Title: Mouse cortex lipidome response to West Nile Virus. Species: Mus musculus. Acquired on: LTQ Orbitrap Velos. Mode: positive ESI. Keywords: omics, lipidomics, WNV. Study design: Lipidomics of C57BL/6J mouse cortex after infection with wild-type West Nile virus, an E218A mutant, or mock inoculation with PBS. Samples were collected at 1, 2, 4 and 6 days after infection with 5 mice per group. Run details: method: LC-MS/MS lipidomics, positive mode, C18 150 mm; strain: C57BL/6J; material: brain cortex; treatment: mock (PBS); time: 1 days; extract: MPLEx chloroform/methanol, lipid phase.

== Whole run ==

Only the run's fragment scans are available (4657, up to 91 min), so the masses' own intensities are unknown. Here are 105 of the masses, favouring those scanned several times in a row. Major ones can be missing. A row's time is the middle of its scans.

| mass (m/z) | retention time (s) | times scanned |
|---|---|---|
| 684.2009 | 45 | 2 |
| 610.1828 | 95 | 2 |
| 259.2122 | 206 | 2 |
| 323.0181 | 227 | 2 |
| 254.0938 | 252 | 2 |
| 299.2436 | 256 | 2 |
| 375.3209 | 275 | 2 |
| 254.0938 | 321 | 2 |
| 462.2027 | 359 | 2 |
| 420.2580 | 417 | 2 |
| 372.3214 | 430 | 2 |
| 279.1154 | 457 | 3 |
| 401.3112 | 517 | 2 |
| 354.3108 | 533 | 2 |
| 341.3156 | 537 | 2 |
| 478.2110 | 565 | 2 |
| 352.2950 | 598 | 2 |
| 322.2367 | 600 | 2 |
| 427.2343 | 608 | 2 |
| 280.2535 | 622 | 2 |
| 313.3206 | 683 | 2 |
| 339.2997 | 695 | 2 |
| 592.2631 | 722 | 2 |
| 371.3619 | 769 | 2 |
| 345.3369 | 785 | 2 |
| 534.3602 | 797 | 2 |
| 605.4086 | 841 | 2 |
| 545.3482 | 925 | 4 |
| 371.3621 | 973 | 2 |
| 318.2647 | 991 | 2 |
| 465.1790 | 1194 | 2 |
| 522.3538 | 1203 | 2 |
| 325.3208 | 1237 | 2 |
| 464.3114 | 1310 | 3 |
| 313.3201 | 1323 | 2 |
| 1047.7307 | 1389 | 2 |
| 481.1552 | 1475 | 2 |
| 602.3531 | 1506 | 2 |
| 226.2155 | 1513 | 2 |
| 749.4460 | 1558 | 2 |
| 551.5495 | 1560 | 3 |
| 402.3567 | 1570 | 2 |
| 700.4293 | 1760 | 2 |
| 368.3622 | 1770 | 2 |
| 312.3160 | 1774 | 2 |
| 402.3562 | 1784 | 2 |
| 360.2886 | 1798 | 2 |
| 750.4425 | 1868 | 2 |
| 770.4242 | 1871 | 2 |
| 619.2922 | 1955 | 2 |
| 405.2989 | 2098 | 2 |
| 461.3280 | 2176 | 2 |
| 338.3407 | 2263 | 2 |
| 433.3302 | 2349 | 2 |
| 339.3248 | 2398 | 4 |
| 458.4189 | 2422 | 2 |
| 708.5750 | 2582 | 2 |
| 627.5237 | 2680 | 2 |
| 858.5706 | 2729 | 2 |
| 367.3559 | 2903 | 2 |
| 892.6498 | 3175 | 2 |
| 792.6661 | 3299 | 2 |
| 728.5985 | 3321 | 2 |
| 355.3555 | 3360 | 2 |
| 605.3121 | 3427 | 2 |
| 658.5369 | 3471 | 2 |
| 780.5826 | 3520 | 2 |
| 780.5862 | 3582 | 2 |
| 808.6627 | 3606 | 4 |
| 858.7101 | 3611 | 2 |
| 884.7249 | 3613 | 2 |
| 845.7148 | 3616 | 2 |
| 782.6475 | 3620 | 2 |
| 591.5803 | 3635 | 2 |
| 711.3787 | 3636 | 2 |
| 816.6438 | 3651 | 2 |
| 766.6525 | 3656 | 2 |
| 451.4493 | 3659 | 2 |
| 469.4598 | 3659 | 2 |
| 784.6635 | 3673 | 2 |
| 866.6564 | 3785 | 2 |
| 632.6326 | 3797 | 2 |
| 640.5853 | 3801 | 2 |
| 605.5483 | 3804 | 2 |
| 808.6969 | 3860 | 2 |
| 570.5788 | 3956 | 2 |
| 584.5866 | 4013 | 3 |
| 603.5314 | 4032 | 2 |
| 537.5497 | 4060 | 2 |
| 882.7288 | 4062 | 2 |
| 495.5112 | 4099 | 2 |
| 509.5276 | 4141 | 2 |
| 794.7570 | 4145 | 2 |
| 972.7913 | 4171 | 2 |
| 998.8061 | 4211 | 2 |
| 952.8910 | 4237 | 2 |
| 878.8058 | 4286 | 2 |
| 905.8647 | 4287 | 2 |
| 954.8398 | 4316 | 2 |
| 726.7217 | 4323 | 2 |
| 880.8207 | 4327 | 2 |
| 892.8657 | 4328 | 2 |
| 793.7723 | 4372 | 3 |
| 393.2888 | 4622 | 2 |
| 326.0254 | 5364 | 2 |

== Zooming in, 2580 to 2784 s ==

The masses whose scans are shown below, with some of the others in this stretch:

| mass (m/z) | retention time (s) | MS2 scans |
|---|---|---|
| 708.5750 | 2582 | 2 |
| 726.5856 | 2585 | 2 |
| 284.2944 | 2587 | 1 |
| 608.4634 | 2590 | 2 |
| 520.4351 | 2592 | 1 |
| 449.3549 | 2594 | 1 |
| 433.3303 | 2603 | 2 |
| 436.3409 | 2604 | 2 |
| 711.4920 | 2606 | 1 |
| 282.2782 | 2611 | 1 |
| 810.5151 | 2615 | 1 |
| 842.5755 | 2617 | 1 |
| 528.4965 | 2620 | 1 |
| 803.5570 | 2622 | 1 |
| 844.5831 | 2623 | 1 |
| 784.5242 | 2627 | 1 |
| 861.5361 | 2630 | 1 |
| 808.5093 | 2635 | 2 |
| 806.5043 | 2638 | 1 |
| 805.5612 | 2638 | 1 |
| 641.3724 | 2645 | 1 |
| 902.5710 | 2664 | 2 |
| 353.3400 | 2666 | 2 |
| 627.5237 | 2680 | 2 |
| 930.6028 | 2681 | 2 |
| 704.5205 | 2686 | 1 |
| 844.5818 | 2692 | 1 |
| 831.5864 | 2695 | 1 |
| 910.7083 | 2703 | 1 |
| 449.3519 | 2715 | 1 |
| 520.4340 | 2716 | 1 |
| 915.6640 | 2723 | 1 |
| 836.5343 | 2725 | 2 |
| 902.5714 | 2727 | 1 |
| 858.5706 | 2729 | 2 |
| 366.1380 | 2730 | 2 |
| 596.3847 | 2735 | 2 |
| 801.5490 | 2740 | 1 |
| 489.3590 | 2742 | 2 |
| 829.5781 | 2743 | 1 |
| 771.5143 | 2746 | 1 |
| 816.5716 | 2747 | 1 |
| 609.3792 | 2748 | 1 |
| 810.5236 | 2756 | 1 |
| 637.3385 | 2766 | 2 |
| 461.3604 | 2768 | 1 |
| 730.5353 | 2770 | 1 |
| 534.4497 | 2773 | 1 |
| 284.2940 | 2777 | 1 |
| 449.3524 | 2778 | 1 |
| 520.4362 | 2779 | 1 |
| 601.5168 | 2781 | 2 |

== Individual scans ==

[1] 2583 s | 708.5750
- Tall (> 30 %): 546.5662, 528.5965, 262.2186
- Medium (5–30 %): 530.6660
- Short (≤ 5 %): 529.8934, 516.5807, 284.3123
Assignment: Best ion formula, uncertain: C42H78NO7+. This scan alone may not settle the call. Much of the strong signal is not assigned to this ion.

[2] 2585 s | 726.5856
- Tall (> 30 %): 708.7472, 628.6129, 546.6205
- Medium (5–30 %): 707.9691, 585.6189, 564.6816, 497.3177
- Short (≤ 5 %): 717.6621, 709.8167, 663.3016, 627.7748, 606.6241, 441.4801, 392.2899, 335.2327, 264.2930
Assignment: Ion formula C42H80NO8+; adduct and structure open. This scan alone may not settle the call. Much of the strong signal is not assigned to this ion.

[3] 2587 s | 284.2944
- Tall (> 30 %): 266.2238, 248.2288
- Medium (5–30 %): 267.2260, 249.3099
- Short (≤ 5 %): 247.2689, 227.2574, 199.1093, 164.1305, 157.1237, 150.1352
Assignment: Best ion formula, uncertain: C18H38NO+. This scan alone may not settle the call. Much of the strong signal is not assigned to this ion.

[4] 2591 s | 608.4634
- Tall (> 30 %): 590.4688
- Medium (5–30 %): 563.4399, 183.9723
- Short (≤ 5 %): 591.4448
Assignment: Best ion formula, uncertain: C32H67NO7P+. This scan alone may not settle the call. Much of the strong signal is not assigned to this ion.

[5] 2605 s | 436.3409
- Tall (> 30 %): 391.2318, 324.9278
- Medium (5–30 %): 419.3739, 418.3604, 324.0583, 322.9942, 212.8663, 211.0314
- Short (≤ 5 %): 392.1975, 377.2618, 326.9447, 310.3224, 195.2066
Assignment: Best ion formula, uncertain: C26H46NO4+. Much of the strong signal is not assigned to this ion.

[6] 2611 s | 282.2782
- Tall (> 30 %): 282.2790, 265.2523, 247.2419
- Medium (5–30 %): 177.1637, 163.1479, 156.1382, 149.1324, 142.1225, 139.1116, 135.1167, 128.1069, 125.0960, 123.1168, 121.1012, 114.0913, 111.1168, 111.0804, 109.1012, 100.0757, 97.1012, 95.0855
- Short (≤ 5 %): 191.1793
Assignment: A weak lead: FA 18:1 amide, C18H35NO, [M+H]+.
Assigned peaks:
95.0855: C7H11+
97.1012: C7H13+
100.0757: C5H10NO+
109.1012: C8H13+
111.0804: C7H11O+
111.1168: C8H15+
114.0913: C6H12NO+
121.1012: C9H13+
123.1168: C9H15+
125.0960: C8H13O+
128.1069: C7H14NO+
135.1167: C10H15+
139.1116: C9H15O+
142.1225: C8H16NO+
149.1324: C11H17+
156.1382: C9H18NO+
247.2419: C18H31+ (H2O + NH3 lost)
265.2523: C18H33O+ (NH3 lost)
282.2790: precursor

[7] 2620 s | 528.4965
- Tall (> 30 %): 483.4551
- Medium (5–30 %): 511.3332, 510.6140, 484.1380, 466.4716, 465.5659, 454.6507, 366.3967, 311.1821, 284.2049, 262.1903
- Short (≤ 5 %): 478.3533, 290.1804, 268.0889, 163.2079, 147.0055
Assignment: Ion formula C32H66NO4+; adduct and structure open. This scan alone may not settle the call. Much of the strong signal is not assigned to this ion.

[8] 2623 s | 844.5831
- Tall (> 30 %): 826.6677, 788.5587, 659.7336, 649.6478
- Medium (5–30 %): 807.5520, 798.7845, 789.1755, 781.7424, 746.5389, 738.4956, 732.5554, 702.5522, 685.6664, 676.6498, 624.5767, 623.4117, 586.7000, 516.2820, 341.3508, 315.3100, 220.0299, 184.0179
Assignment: A weak lead: PE 44:8, C49H82NO8P, [M+H]+.

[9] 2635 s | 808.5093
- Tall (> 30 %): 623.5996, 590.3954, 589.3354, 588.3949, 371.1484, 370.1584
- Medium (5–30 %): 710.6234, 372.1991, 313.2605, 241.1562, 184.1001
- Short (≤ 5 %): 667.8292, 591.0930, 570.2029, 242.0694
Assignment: Ion C44H75NO10P+, likely [M+H]+ of C44H74NO10P; structure open. This scan alone may not settle the call.
Assigned peaks:
241.1562: C10H26O4P+
370.1584: C28H20N+
371.1484: C21H23O6+
588.3949: C35H57O5P+•
590.3954: C34H57NO5P+

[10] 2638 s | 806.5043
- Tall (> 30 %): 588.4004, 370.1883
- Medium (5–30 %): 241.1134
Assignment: Ion C48H69N3NaO6+, likely [M+Na]+ of C48H69N3O6; structure open. This scan alone may not settle the call.
Assigned peaks:
370.1883: C22H25N3NaO+

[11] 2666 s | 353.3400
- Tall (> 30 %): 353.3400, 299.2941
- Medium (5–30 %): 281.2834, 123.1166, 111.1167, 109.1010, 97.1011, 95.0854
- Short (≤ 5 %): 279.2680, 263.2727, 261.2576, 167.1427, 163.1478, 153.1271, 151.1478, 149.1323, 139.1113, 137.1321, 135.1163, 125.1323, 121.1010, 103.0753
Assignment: Best ion formula, uncertain: C23H45O2+.
Assigned peaks:
95.0854: C7H11+
97.1011: C7H13+
103.0753: C5H11O2+
109.1010: C8H13+
111.1167: C8H15+
123.1166: C9H15+
137.1321: C10H17+
281.2834: C19H37O+ (C4H8O lost)
299.2941: C19H39O2+ (C4H6 lost)
353.3400: precursor

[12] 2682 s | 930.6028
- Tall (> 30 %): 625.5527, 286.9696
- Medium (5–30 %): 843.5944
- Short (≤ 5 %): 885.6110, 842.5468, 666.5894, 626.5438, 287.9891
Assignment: Best ion formula, uncertain: C49H89NO13P+. This scan alone may not settle the call.
Assigned peaks:
287.9891: C9H7NO8P+
625.5527: C42H73O3+

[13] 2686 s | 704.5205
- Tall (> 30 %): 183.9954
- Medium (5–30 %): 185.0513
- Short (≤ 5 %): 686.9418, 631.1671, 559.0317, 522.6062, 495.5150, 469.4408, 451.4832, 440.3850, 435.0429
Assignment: Ion C38H75NO8P+, likely [M+H]+ of C38H74NO8P; structure open. This scan alone may not settle the call.

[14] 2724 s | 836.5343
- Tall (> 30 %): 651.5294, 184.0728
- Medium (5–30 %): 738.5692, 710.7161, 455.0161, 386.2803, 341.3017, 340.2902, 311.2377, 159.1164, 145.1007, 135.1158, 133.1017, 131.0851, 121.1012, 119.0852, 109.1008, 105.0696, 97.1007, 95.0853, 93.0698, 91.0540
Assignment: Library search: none. Formula: undetermined. Fragments with one fitting formula: 159.1164 C12H15+, 145.1007 C11H13+, 133.1017 C10H13+, 131.0851 C10H11+, 121.1012 C9H13+, 119.0852 C9H11+, 109.1008 C8H13+, 105.0696 C8H9+, 97.1007 C7H13+, 95.0853 C7H11+, 93.0698 C7H9+, 91.0540 C7H7+.

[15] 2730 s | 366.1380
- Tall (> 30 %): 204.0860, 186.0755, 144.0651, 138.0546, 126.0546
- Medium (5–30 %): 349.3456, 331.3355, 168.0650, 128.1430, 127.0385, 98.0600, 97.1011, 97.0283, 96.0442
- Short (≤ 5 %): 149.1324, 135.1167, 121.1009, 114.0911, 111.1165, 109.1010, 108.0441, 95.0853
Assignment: [M+H-H2O]+ of Glycan Lacto-N-biose (C14H25NO11); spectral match. CC(=O)NC1C(O)OC(CO)C(O)C1OC1OC(CO)C(O)C(O)C1O Isomers are not excluded.
Assigned peaks:
96.0442: C5H6NO+
97.0283: C5H5O2+
98.0600: C5H8NO+
126.0546: C6H8NO2+
127.0385: C6H7O3+
138.0546: C7H8NO2+
144.0651: C6H10NO3+
168.0650: C8H10NO3+
186.0755: C8H12NO4+
204.0860: C8H14NO5+

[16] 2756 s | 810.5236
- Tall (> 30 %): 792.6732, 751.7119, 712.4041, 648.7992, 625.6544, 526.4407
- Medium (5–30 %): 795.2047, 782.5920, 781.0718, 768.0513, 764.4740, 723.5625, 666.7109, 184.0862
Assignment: Best ion formula, uncertain: C42H78NNaO10P+.

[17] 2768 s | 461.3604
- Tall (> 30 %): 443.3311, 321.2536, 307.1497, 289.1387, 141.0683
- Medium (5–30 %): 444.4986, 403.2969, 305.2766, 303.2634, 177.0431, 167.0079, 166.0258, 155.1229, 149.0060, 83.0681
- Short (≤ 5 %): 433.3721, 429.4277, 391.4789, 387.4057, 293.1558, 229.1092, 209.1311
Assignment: Ion formula C29H49O4+; adduct and structure open. This scan alone may not settle the call.

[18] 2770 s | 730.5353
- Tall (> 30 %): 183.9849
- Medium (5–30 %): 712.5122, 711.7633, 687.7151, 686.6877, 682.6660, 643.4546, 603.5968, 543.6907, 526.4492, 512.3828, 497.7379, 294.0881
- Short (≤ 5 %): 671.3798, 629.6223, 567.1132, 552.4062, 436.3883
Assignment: Best ion formula, uncertain: C40H77NO8P+. This scan alone may not settle the call.

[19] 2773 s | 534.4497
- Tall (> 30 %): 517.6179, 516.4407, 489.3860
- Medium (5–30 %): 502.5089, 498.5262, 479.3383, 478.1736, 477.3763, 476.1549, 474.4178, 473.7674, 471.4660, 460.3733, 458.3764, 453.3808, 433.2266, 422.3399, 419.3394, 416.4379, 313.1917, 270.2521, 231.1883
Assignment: Best ion formula, uncertain: C33H60NO4+.

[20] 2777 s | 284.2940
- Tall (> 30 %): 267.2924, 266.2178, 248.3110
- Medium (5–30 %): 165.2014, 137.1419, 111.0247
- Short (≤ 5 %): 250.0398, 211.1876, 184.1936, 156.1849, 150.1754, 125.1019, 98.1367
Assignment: Best ion formula, uncertain: C18H38NO+.

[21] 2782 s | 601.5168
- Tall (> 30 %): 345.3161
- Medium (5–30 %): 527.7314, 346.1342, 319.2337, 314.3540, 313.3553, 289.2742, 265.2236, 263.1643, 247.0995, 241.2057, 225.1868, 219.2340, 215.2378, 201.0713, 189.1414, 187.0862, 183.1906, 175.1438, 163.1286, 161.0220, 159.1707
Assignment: Best ion formula, uncertain: C39H69O4+.
Assigned peaks:
263.1643: C16H23O3+
289.2742: C17H37O3+
345.3161: C24H41O+

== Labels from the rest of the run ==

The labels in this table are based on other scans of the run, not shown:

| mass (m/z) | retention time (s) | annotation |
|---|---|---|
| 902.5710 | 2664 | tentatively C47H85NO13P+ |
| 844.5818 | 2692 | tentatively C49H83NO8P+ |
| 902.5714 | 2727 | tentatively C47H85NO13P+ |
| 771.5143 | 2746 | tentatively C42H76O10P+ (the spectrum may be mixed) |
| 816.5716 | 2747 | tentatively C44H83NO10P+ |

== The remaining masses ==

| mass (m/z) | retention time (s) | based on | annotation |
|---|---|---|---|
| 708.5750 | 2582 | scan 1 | tentatively C42H78NO7+ (the spectrum may be mixed) |
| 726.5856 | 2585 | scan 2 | probably C42H80NO8+ (the spectrum may be mixed) |
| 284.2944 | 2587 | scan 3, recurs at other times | tentatively C18H38NO+ (the spectrum may be mixed) (perhaps background, or a peak's tail) |
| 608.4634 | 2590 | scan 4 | tentatively C32H67NO7P+ (the spectrum may be mixed) |
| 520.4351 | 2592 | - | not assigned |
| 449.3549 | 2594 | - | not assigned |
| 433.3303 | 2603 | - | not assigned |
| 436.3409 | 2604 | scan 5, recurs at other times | tentatively C26H46NO4+ (the spectrum may be mixed) (perhaps background, or a peak's tail) |
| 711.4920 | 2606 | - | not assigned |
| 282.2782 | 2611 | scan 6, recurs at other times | tentatively FA 18:1 amide, C18H35NO [M+H]+, usually a lab contaminant (perhaps background, or a peak's tail) |
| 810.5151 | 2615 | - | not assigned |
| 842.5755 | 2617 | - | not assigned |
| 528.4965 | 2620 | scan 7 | probably C32H66NO4+ (the spectrum may be mixed) |
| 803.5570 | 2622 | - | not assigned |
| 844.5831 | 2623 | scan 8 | tentatively PE 44:8, C49H82NO8P [M+H]+ |
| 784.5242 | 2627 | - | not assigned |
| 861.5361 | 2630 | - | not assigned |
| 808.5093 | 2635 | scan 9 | probably C44H74NO10P [M+H]+ |
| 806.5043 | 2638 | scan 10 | probably C48H69N3O6 [M+Na]+ |
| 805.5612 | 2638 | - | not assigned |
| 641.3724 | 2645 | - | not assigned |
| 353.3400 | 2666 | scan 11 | tentatively C23H45O2+ |
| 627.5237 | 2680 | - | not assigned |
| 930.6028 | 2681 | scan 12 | tentatively C49H89NO13P+ |
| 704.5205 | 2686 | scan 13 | probably C38H74NO8P [M+H]+ |
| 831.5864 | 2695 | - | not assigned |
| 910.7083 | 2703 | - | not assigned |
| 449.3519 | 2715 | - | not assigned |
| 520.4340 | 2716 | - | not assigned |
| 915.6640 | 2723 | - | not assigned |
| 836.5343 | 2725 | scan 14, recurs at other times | not assigned (perhaps background, or a peak's tail) |
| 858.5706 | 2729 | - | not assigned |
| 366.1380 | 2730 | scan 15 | putatively Glycan Lacto-N-biose or an isomer, C14H25NO11 [M+H-H2O]+ |
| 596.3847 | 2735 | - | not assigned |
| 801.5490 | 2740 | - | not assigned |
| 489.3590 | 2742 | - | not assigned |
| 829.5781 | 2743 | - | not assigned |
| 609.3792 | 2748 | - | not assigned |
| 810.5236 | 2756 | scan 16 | tentatively C42H78NNaO10P+ |
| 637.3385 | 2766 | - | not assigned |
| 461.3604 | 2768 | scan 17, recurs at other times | probably C29H49O4+ (perhaps background, or a peak's tail) |
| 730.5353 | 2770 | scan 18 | tentatively C40H77NO8P+ |
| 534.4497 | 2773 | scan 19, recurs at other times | tentatively C33H60NO4+ (perhaps background, or a peak's tail) |
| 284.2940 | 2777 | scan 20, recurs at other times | tentatively C18H38NO+ (perhaps background, or a peak's tail) |
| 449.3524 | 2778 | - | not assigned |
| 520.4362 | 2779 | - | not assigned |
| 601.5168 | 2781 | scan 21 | tentatively C39H69O4+ |